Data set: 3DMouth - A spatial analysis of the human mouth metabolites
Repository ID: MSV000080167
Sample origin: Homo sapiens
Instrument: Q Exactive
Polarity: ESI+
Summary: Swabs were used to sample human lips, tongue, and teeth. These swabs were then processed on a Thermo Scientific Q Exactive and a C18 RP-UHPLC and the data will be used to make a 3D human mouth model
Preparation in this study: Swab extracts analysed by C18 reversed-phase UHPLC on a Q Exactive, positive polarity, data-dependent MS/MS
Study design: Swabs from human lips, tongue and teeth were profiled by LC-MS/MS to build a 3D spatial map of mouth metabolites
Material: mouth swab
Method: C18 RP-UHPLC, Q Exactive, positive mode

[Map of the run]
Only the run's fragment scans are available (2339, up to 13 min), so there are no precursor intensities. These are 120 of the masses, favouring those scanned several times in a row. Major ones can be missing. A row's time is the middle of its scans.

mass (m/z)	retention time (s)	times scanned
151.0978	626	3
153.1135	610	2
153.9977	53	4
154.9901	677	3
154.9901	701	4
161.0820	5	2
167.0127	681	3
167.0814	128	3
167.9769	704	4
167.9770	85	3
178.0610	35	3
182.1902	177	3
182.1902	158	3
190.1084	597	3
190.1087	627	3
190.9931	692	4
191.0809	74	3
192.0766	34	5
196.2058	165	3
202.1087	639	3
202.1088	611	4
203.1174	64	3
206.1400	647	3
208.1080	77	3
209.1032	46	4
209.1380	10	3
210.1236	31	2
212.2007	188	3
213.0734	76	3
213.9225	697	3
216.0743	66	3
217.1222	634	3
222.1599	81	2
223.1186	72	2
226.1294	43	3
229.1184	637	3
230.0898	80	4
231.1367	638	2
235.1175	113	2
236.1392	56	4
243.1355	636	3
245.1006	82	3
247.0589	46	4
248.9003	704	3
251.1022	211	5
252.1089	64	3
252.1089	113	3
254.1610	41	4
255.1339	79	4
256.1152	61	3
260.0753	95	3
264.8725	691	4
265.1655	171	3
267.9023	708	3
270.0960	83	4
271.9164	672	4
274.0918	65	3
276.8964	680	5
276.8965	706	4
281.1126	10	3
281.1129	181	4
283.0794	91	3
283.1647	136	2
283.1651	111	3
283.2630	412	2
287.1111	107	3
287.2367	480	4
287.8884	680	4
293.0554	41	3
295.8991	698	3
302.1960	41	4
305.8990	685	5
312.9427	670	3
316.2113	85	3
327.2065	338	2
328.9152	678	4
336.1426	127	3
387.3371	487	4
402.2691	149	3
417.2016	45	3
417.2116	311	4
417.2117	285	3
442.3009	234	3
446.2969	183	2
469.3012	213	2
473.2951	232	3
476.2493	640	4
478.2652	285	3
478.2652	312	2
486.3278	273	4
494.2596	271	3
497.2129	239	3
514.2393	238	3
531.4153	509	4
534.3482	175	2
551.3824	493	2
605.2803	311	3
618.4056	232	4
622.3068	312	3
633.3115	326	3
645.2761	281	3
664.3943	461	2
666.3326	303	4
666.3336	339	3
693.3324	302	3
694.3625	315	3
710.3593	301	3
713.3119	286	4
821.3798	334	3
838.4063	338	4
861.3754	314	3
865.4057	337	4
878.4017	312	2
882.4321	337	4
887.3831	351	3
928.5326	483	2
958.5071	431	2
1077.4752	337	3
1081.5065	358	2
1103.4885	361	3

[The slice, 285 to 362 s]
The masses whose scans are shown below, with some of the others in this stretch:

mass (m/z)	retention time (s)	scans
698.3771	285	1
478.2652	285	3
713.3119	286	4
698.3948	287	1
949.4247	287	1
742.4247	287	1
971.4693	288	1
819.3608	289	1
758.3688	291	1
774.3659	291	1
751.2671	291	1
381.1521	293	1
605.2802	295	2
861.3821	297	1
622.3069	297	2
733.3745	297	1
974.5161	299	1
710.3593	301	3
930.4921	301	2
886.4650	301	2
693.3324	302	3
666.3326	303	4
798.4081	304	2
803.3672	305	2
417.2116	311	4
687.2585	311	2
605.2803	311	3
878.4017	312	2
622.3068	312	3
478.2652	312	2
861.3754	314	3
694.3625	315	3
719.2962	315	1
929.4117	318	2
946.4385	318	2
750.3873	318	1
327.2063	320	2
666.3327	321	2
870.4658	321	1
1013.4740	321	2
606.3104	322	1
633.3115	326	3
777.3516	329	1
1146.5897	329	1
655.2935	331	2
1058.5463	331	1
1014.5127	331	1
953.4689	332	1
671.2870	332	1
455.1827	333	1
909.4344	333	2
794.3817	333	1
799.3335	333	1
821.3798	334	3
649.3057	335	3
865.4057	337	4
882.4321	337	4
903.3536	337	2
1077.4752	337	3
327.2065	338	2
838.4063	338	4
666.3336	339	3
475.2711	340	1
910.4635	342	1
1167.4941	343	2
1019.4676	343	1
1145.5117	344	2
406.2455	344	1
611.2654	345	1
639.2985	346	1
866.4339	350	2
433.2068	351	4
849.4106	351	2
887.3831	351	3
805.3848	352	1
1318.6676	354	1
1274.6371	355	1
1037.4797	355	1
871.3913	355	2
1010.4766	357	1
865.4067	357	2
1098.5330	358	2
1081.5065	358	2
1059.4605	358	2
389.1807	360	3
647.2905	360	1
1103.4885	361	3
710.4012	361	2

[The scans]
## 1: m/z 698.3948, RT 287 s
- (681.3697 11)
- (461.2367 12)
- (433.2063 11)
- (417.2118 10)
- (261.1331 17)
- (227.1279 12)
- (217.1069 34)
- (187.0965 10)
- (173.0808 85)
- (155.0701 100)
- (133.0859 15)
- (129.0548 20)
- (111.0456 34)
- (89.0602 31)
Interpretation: Precursor loses NH3 to 681.3697. Candidate ion formulas, none certain: C32H60NO15+ 0.59. If right, neutral C32H56O15, [M+NH4]+. Under C32H60NO15+: fragment formulas: 681.3697 C32H57O15+, 461.2367 C22H37O10+, 433.2063 C20H33O10+, 417.2118 C20H33O9+, 261.1331 C12H21O6+, 227.1279 C12H19O4+, 217.1069 C10H17O5+, 187.0965 C9H15O4+, 173.0808 C8H13O4+, 129.0548 C6H9O3+, 111.0456 C6H7O2+, 89.0602 C4H9O2+.

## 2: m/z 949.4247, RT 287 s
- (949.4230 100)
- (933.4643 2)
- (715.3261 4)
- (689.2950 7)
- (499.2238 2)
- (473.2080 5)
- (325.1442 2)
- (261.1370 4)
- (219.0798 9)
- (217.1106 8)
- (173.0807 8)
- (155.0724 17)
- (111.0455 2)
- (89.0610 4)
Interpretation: Best ion formula, uncertain: C42H70NaO22+. This ion alone may not settle the call.

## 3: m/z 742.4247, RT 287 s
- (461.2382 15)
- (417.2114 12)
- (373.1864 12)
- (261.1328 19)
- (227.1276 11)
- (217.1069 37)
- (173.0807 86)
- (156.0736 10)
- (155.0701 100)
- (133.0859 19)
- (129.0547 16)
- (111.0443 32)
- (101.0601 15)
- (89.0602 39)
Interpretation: Small ions: 89.0602 C4H9O2+.

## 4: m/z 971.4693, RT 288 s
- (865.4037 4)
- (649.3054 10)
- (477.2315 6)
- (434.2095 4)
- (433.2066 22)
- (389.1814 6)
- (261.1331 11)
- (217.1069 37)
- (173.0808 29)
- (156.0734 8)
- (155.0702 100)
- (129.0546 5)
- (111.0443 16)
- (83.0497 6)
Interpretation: Best ion formula, uncertain: C44H75O23+. This ion alone may not settle the call. Confidence 0.65.
Assigned peaks: 83.0497 = C5H7O+ | 111.0443 = C6H7O2+ | 129.0546 = C6H9O3+ | 173.0808 = C8H13O4+ | 217.1069 = C10H17O5+ | 261.1331 = C12H21O6+ | 389.1814 = C18H29O9+ | 433.2066 = C20H33O10+ | 649.3054 = C30H49O15+ | 865.4037 = C40H65O20+

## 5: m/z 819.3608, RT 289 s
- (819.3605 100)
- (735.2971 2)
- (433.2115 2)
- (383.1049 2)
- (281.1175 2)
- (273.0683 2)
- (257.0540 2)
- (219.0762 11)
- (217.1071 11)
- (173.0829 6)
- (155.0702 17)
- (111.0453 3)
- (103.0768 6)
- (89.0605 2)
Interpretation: Small ions: 111.0453 C6H7O2+, 103.0768 C5H11O2+, 89.0605 C4H9O2+.

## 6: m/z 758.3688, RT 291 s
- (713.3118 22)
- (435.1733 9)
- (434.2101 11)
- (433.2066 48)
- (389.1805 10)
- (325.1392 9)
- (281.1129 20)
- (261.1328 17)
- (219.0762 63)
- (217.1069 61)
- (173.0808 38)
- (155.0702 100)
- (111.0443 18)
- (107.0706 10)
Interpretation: Precursor loses C2H7N to 713.3118. Small ions: 107.0706 C4H11O3+.

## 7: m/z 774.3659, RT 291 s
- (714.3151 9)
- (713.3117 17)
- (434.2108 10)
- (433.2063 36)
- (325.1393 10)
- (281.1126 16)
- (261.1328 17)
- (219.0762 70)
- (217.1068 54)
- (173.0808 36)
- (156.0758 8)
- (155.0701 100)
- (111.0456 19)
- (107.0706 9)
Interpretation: Small ions: 111.0456 C6H7O2+, 107.0706 C4H11O3+.

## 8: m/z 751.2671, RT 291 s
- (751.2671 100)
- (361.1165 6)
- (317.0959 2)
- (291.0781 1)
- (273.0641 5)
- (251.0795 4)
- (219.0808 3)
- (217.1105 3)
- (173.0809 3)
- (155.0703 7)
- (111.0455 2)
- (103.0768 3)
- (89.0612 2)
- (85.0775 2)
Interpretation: Small ions: 111.0455 C6H7O2+, 103.0768 C5H11O2+, 89.0612 C4H9O2+, 85.0775 C4H9N2+.

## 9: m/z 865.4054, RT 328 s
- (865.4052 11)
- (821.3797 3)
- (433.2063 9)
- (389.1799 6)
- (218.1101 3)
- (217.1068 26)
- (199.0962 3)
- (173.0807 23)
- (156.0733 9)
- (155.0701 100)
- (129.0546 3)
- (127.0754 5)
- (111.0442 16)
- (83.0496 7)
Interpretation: Best ion formula, uncertain: C40H65O20+. Confidence 0.81.
Assigned peaks: 83.0496 = C5H7O+ | 111.0442 = C6H7O2+ | 127.0754 = C7H11O2+ | 173.0807 = C8H13O4+ | 217.1068 = C10H17O5+ | 389.1799 = C18H29O9+ | 433.2063 = C20H33O10+ | 865.4052 = C40H65O20+ (precursor)

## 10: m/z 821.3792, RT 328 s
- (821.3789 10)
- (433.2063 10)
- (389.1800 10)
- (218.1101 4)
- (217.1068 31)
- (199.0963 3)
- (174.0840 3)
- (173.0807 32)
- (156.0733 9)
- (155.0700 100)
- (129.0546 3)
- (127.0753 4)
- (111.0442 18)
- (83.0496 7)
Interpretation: Best ion formula, uncertain: C38H61O19+. Confidence 0.58.
Chance of each structure for C38H60O19 [M+H]+: 0.18 O=C1CCCCC(=O)OCCOCCOC(=O)CCCCC(=O)OCCOC(=O)CCCCC(=O)OCCOCCOC(=O)CCCCC(=O)OCCOCCO1 (in silico) | 0.82 none of these
Assigned peaks: 83.0496 = C5H7O+ | 111.0442 = C6H7O2+ | 127.0753 = C7H11O2+ | 173.0807 = C8H13O4+ | 217.1068 = C10H17O5+ | 389.1800 = C18H29O9+ | 433.2063 = C20H33O10+ | 821.3789 = C38H61O19+ (precursor)

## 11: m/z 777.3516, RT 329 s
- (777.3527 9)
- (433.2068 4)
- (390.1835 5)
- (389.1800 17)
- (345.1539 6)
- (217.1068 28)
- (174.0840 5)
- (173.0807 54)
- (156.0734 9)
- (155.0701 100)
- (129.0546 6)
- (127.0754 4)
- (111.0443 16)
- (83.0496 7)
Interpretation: Best ion formula, uncertain: C36H57O18+. This ion alone may not settle the call. Confidence 0.76.
Assigned peaks: 83.0496 = C5H7O+ | 111.0443 = C6H7O2+ | 127.0754 = C7H11O2+ | 129.0546 = C6H9O3+ | 173.0807 = C8H13O4+ | 217.1068 = C10H17O5+ | 345.1539 = C16H25O8+ | 389.1800 = C18H29O9+ | 777.3527 = C36H57O18+ (precursor)

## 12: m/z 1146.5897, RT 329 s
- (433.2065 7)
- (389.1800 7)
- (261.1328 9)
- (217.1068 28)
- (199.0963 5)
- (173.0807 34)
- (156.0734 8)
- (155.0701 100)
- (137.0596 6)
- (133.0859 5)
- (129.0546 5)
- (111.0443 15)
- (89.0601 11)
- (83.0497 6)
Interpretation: C52H92NO26+; most likely C26H44O13 as [2M+NH4]+. No structure assigned. This ion alone may not settle the call. Confidence 0.81.
Assigned peaks: 83.0497 = C5H7O+ | 89.0601 = C4H9O2+ | 111.0443 = C6H7O2+ | 129.0546 = C6H9O3+ | 137.0596 = C8H9O2+ | 173.0807 = C8H13O4+ | 199.0963 = C10H15O4+ | 217.1068 = C10H17O5+ | 261.1328 = C12H21O6+ | 389.1800 = C18H29O9+ | 433.2065 = C20H33O10+

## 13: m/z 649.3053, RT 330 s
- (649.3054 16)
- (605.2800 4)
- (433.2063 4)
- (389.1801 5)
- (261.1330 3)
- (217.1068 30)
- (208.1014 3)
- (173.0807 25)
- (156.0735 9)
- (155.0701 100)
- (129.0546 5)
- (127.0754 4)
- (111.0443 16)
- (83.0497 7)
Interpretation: Best ion formula, uncertain: C30H49O15+. Confidence 0.66.
Chance of each structure for C30H48O15 [M+H]+: 0.22 O=C1CCCCC(=O)OCCOCCOC(=O)CCCCC(=O)OCCOCCOC(=O)CCCCC(=O)OCCOCCO1 (in silico) | 0.78 none of these
Assigned peaks: 83.0497 = C5H7O+ | 111.0443 = C6H7O2+ | 127.0754 = C7H11O2+ | 129.0546 = C6H9O3+ | 173.0807 = C8H13O4+ | 217.1068 = C10H17O5+ | 389.1801 = C18H29O9+ | 649.3054 = C30H49O15+ (precursor)

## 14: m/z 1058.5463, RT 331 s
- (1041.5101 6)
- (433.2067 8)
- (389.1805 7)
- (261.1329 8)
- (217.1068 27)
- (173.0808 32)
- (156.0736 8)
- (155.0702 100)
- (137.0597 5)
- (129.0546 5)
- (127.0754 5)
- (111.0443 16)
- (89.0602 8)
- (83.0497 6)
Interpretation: Best ion formula, uncertain: C48H84NO24+. Confidence 0.53.
Assigned peaks: 83.0497 = C5H7O+ | 89.0602 = C4H9O2+ | 111.0443 = C6H7O2+ | 127.0754 = C7H11O2+ | 129.0546 = C6H9O3+ | 137.0597 = C8H9O2+ | 173.0808 = C8H13O4+ | 217.1068 = C10H17O5+ | 261.1329 = C12H21O6+ | 389.1805 = C18H29O9+ | 433.2067 = C20H33O10+ | 1041.5101 = C48H81O24+ (loss of NH3)

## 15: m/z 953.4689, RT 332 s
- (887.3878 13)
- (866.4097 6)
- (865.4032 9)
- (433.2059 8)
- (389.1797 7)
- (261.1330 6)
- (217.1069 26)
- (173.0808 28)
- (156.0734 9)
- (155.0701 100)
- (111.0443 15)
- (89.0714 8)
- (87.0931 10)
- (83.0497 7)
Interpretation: Small ions: 89.0714 C3H9N2O+, 87.0931 C4H11N2+.

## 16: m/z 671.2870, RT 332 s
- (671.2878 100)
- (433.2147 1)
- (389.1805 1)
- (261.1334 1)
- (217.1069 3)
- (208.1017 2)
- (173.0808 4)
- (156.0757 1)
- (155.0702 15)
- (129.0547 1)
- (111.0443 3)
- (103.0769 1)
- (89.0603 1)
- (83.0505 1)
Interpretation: C30H48NaO15+; most likely C30H48O15 as [M+Na]+. No structure assigned. This ion alone may not settle the call. Confidence 0.89.
Assigned peaks: 83.0505 = C5H7O+ | 89.0603 = C4H9O2+ | 103.0769 = C5H11O2+ | 111.0443 = C6H7O2+ | 129.0547 = C6H9O3+ | 173.0808 = C8H13O4+ | 671.2878 = C30H48NaO15+ (precursor)

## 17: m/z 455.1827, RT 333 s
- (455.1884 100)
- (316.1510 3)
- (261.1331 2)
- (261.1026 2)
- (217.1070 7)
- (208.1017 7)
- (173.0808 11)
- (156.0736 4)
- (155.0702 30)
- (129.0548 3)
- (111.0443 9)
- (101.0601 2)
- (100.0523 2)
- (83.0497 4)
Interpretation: Candidate ion formulas, none certain: C24H27N2O7+ 0.14.

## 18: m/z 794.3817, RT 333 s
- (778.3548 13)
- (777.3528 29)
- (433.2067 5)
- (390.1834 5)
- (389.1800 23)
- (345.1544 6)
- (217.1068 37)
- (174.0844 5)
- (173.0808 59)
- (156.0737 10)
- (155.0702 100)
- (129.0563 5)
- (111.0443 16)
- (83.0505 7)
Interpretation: Best ion formula, uncertain: C36H60NO18+. Confidence 0.56.
Assigned peaks: 83.0505 = C5H7O+ | 111.0443 = C6H7O2+ | 173.0808 = C8H13O4+ | 217.1068 = C10H17O5+ | 345.1544 = C16H25O8+ | 389.1800 = C18H29O9+ | 433.2067 = C20H33O10+ | 777.3528 = C36H57O18+ (loss of NH3)

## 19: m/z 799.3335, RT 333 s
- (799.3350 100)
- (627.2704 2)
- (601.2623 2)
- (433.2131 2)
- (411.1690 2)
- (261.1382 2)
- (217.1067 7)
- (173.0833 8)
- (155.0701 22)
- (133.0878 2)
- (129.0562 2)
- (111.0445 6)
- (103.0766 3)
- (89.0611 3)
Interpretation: Small ions: 103.0766 C5H11O2+, 89.0611 C4H9O2+.

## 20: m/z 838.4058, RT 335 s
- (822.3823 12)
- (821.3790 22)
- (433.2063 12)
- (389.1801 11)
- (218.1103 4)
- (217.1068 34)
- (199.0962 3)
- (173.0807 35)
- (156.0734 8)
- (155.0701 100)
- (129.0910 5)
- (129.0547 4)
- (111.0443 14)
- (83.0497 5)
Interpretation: C38H64NO19+; most likely C38H60O19 as [M+NH4]+. No structure assigned. Confidence 0.89.
Assigned peaks: 83.0497 = C5H7O+ | 111.0443 = C6H7O2+ | 129.0910 = C7H13O2+ | 173.0807 = C8H13O4+ | 217.1068 = C10H17O5+ | 389.1801 = C18H29O9+ | 433.2063 = C20H33O10+ | 821.3790 = C38H61O19+ (loss of NH3) | 822.3823 = C37H60NO19+ (loss of CH4)

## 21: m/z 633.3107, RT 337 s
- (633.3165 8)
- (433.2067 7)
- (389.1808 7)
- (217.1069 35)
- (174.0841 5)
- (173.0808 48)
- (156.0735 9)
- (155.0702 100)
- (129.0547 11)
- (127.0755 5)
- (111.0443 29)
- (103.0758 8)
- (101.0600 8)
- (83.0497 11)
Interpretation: Best ion formula, uncertain: C30H49O14+. Confidence 0.69.
Assigned peaks: 83.0497 = C5H7O+ | 101.0600 = C5H9O2+ | 103.0758 = C5H11O2+ | 111.0443 = C6H7O2+ | 127.0755 = C7H11O2+ | 129.0547 = C6H9O3+ | 173.0808 = C8H13O4+ | 217.1069 = C10H17O5+ | 389.1808 = C18H29O9+ | 433.2067 = C20H33O10+ | 633.3165 = C30H49O14+ (precursor)

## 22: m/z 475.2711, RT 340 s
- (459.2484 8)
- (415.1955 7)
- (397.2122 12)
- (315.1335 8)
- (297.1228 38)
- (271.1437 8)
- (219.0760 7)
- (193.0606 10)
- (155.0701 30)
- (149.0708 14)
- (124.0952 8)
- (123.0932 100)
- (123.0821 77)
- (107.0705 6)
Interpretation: Small ions: 123.0932 C7H11N2+, 107.0705 C4H11O3+.

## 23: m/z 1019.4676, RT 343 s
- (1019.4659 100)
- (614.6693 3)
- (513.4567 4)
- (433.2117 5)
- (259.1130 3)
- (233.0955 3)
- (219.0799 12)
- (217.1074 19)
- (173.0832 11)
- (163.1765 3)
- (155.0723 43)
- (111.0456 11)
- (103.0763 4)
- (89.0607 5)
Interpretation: Small ions: 111.0456 C6H7O2+, 103.0763 C5H11O2+, 89.0607 C4H9O2+.

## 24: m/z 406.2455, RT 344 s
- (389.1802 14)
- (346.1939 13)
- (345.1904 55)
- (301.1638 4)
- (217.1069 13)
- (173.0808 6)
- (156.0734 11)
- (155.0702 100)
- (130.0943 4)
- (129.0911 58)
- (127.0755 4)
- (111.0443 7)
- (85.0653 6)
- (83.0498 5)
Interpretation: Candidate ion formulas, none certain: C19H36NO8+ 0.17.

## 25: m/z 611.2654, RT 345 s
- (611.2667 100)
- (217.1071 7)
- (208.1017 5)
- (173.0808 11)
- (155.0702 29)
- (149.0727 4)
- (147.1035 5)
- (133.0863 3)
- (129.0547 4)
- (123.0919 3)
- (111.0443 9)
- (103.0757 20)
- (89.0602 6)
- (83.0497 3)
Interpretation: Small ions: 123.0919 C7H11N2+, 89.0602 C4H9O2+.

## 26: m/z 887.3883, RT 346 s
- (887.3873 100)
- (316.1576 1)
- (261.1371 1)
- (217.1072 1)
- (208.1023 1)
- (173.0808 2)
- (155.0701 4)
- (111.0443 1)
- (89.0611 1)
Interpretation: C40H64NaO20+; most likely C40H64O20 as [M+Na]+. No structure assigned. This ion alone may not settle the call. Confidence 0.84.
Assigned peaks: 89.0611 = C4H9O2+ | 111.0443 = C6H7O2+ | 173.0808 = C8H13O4+ | 217.1072 = C10H17O5+ | 887.3873 = C40H64NaO20+ (precursor)

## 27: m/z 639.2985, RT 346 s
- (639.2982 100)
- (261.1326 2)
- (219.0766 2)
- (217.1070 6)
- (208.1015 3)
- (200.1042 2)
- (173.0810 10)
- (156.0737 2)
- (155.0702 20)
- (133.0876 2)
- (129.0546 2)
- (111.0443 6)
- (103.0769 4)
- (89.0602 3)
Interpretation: Small ions: 103.0769 C5H11O2+, 89.0602 C4H9O2+.

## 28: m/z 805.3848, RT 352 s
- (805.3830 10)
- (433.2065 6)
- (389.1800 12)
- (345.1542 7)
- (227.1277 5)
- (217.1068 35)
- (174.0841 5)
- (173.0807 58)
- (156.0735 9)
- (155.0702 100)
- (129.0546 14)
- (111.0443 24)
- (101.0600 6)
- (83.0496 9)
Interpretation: C38H61O18+; most likely C38H60O18 as [M+H]+. No structure assigned. Confidence 0.71.
Assigned peaks: 83.0496 = C5H7O+ | 101.0600 = C5H9O2+ | 111.0443 = C6H7O2+ | 129.0546 = C6H9O3+ | 173.0807 = C8H13O4+ | 217.1068 = C10H17O5+ | 227.1277 = C12H19O4+ | 345.1542 = C16H25O8+ | 389.1800 = C18H29O9+ | 433.2065 = C20H33O10+ | 805.3830 = C38H61O18+ (precursor)

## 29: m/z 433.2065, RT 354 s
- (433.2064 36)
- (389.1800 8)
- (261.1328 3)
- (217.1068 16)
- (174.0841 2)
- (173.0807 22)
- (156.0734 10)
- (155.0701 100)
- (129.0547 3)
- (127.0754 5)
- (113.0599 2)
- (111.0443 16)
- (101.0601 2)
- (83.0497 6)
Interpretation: [M+H]+ of C20H32O10; best candidate, uncertain: 1,4,7,14,17,20-hexaoxacyclohexacosane-8,13,21,26-tetrone, O=C1CCCCC(=O)OCCOCCOC(=O)CCCCC(=O)OCCOCCO1. Confidence 0.67. Likely class: Carboxylic acids and derivatives.
Chance of each structure for C20H32O10 [M+H]+: 0.67 1,4,7,14,17,20-hexaoxacyclohexacosane-8,13,21,26-tetrone, O=C1CCCCC(=O)OCCOCCOC(=O)CCCCC(=O)OCCOCCO1 | 0.33 none of these
Assigned peaks: 83.0497 = C5H7O+ | 111.0443 = C6H7O2+ | 127.0754 = C7H11O2+ | 173.0807 = C8H13O4+ | 217.1068 = C10H17O5+ | 389.1800 = C18H29O9+ (loss of C2H4O) | 433.2064 = C20H33O10+ (precursor)

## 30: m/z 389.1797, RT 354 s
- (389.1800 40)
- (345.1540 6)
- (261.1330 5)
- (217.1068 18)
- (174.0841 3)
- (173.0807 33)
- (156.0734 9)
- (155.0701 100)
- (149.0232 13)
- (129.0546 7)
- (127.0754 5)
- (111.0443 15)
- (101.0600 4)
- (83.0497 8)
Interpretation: [M+H]+ of C18H28O9; best candidate, uncertain: 1,4,7,14,17-pentaoxacyclotricosane-8,13,18,23-tetrone, O=C1CCCCC(=O)OCCOC(=O)CCCCC(=O)OCCOCCO1. Confidence 0.65.
Chance of each structure for C18H28O9 [M+H]+: 0.65 1,4,7,14,17-pentaoxacyclotricosane-8,13,18,23-tetrone, O=C1CCCCC(=O)OCCOC(=O)CCCCC(=O)OCCOCCO1 | 0.35 none of these
Assigned peaks: 83.0497 = C5H7O+ | 111.0443 = C6H7O2+ | 127.0754 = C7H11O2+ | 129.0546 = C6H9O3+ | 149.0232 = C8H5O3+ | 173.0807 = C8H13O4+ | 217.1068 = C10H17O5+ | 261.1330 = C12H21O6+ | 345.1540 = C16H25O8+ (loss of C2H4O) | 389.1800 = C18H29O9+ (precursor)

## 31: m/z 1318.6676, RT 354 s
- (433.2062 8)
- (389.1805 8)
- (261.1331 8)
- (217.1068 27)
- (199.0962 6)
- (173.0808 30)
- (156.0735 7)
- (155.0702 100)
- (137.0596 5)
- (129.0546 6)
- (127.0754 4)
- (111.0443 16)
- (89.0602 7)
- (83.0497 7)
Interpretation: Best ion formula, uncertain: C60H104NO30+. This ion alone may not settle the call. Confidence 0.70.
Assigned peaks: 83.0497 = C5H7O+ | 89.0602 = C4H9O2+ | 111.0443 = C6H7O2+ | 129.0546 = C6H9O3+ | 137.0596 = C8H9O2+ | 173.0808 = C8H13O4+ | 199.0962 = C10H15O4+ | 217.1068 = C10H17O5+ | 261.1331 = C12H21O6+ | 389.1805 = C18H29O9+ | 433.2062 = C20H33O10+

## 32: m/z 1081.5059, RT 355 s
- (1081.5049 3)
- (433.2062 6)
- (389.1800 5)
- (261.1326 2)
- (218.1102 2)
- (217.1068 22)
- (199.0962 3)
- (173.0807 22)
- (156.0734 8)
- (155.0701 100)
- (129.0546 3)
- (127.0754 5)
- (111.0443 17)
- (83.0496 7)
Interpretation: Best ion formula, uncertain: C50H81O25+. Confidence 0.56.
Assigned peaks: 83.0496 = C5H7O+ | 111.0443 = C6H7O2+ | 127.0754 = C7H11O2+ | 173.0807 = C8H13O4+ | 217.1068 = C10H17O5+ | 389.1800 = C18H29O9+ | 433.2062 = C20H33O10+ | 1081.5049 = C50H81O25+ (precursor)

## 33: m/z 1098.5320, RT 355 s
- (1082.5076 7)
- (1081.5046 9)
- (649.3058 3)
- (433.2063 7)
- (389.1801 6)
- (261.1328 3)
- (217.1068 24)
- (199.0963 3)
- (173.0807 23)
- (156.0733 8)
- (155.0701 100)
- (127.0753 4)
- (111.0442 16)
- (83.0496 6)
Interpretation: C50H84NO25+; most likely C50H80O25 as [M+NH4]+. No structure assigned. Confidence 0.75.
Assigned peaks: 83.0496 = C5H7O+ | 111.0442 = C6H7O2+ | 127.0753 = C7H11O2+ | 173.0807 = C8H13O4+ | 217.1068 = C10H17O5+ | 389.1801 = C18H29O9+ | 433.2063 = C20H33O10+ | 1081.5046 = C50H81O25+ (loss of NH3) | 1082.5076 = C49H80NO25+ (loss of CH4)

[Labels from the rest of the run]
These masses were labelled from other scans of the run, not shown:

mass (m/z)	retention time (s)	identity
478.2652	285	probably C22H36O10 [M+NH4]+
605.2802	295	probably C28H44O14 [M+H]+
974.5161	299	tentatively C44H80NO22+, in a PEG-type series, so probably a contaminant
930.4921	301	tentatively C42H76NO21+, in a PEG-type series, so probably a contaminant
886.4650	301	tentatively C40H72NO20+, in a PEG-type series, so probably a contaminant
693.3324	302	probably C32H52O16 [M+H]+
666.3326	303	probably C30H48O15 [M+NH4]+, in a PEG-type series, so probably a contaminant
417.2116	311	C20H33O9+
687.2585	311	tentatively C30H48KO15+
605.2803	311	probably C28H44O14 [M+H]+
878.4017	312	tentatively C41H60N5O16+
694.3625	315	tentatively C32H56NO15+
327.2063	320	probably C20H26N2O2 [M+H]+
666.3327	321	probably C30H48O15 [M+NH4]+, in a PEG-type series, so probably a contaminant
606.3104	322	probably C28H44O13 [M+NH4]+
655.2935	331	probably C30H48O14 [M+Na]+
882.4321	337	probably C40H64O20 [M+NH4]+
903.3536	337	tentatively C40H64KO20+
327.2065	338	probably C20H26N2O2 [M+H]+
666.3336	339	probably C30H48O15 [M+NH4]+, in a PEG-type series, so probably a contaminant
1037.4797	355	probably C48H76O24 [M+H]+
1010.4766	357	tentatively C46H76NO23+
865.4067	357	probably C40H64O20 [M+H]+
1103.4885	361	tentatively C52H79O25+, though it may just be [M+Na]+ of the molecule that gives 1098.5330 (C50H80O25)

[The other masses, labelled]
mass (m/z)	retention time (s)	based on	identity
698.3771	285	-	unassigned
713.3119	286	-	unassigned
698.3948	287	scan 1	unassigned
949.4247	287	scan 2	tentatively C42H70NaO22+
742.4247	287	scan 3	unassigned
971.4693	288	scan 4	tentatively C44H75O23+
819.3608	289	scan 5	unassigned
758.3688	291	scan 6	unassigned
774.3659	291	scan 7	unassigned
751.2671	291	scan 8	unassigned
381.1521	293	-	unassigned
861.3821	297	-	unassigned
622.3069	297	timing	probably [M+NH4]+ of the molecule that gives 605.2802 (C28H44O14)
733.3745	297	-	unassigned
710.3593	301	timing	probably [M+NH4]+ of the molecule that gives 693.3324 (C32H52O16)
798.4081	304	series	likely an ethoxylated polymer, in a series 44.026 Da apart in neutral mass
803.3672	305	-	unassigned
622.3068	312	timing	probably [M+NH4]+ of the molecule that gives 605.2803 (C28H44O14)
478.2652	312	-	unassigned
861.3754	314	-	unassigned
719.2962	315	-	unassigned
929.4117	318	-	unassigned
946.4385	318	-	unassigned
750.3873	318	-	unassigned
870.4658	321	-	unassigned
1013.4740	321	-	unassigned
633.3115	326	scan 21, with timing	probably [M+H]+ of the molecule that gives 655.2935 (C30H48O14)
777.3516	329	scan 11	tentatively C36H57O18+
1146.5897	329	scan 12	probably C26H44O13 [2M+NH4]+
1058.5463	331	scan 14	tentatively C48H84NO24+
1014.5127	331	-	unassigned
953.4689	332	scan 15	unassigned
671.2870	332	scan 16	probably C30H48O15 [M+Na]+
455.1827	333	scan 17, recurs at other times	unassigned (perhaps background, or a peak's tail)
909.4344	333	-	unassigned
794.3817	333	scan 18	tentatively C36H60NO18+
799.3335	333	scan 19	unassigned
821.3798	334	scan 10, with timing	probably [M+H]+ of the molecule that gives 838.4063 (C38H60O19)
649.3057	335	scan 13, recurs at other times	tentatively C30H49O15+ (perhaps background, or a peak's tail)
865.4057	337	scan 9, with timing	probably [M+H]+ of the molecule that gives 882.4321 (C40H64O20)
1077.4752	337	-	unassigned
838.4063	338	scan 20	probably C38H60O19 [M+NH4]+
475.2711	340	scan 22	unassigned
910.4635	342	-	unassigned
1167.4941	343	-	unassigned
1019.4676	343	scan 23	unassigned
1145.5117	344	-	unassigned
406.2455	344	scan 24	unassigned
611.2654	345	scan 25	unassigned
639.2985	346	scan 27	unassigned
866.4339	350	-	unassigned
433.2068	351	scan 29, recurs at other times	tentatively 1,4,7,14,17,20-hexaoxacyclohexacosane-8,13,21,26-tetrone, C20H32O10 [M+H]+, usually a lab contaminant (perhaps background, or a peak's tail)
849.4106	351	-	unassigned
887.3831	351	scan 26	probably C40H64O20 [M+Na]+
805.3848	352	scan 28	probably C38H60O18 [M+H]+
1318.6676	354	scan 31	tentatively C60H104NO30+
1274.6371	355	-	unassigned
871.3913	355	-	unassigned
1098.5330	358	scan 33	probably C50H80O25 [M+NH4]+
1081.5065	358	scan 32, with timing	probably [M+H]+ of the molecule that gives 1098.5330 (C50H80O25)
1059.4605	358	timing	probably [M+Na]+ of the molecule that gives 1037.4797 (C48H76O24)
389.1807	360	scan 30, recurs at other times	tentatively 1,4,7,14,17-pentaoxacyclotricosane-8,13,18,23-tetrone, C18H28O9 [M+H]+, usually a lab contaminant (perhaps background, or a peak's tail)
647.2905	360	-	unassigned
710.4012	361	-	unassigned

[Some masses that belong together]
- At 295 s, 2 masses probably come from one molecule, C28H44O14: 605.2802 [M+H]+ and 622.3069 [M+NH4]+.
- At 302 s, 2 masses probably come from one molecule, C32H52O16: 693.3324 [M+H]+ and 710.3593 [M+NH4]+.
- At 311 s, 2 masses probably come from one molecule, C28H44O14: 605.2803 [M+H]+ and 622.3068 [M+NH4]+.
- At 331 s, 2 masses probably come from one molecule, C30H48O14: 655.2935 [M+Na]+ and 633.3115 [M+H]+.
- At 337 s, 2 masses probably come from one molecule, C40H64O20: 882.4321 [M+NH4]+ and 865.4057 [M+H]+.
- At 338 s, 2 masses probably come from one molecule, C38H60O19: 838.4063 [M+NH4]+ and 821.3798 [M+H]+.
- At 355 s, 2 masses probably come from one molecule, C48H76O24: 1037.4797 [M+H]+ and 1059.4605 [M+Na]+.
- At 358 s, 2 masses probably come from one molecule, C50H80O25: 1098.5330 [M+NH4]+ and 1081.5065 [M+H]+.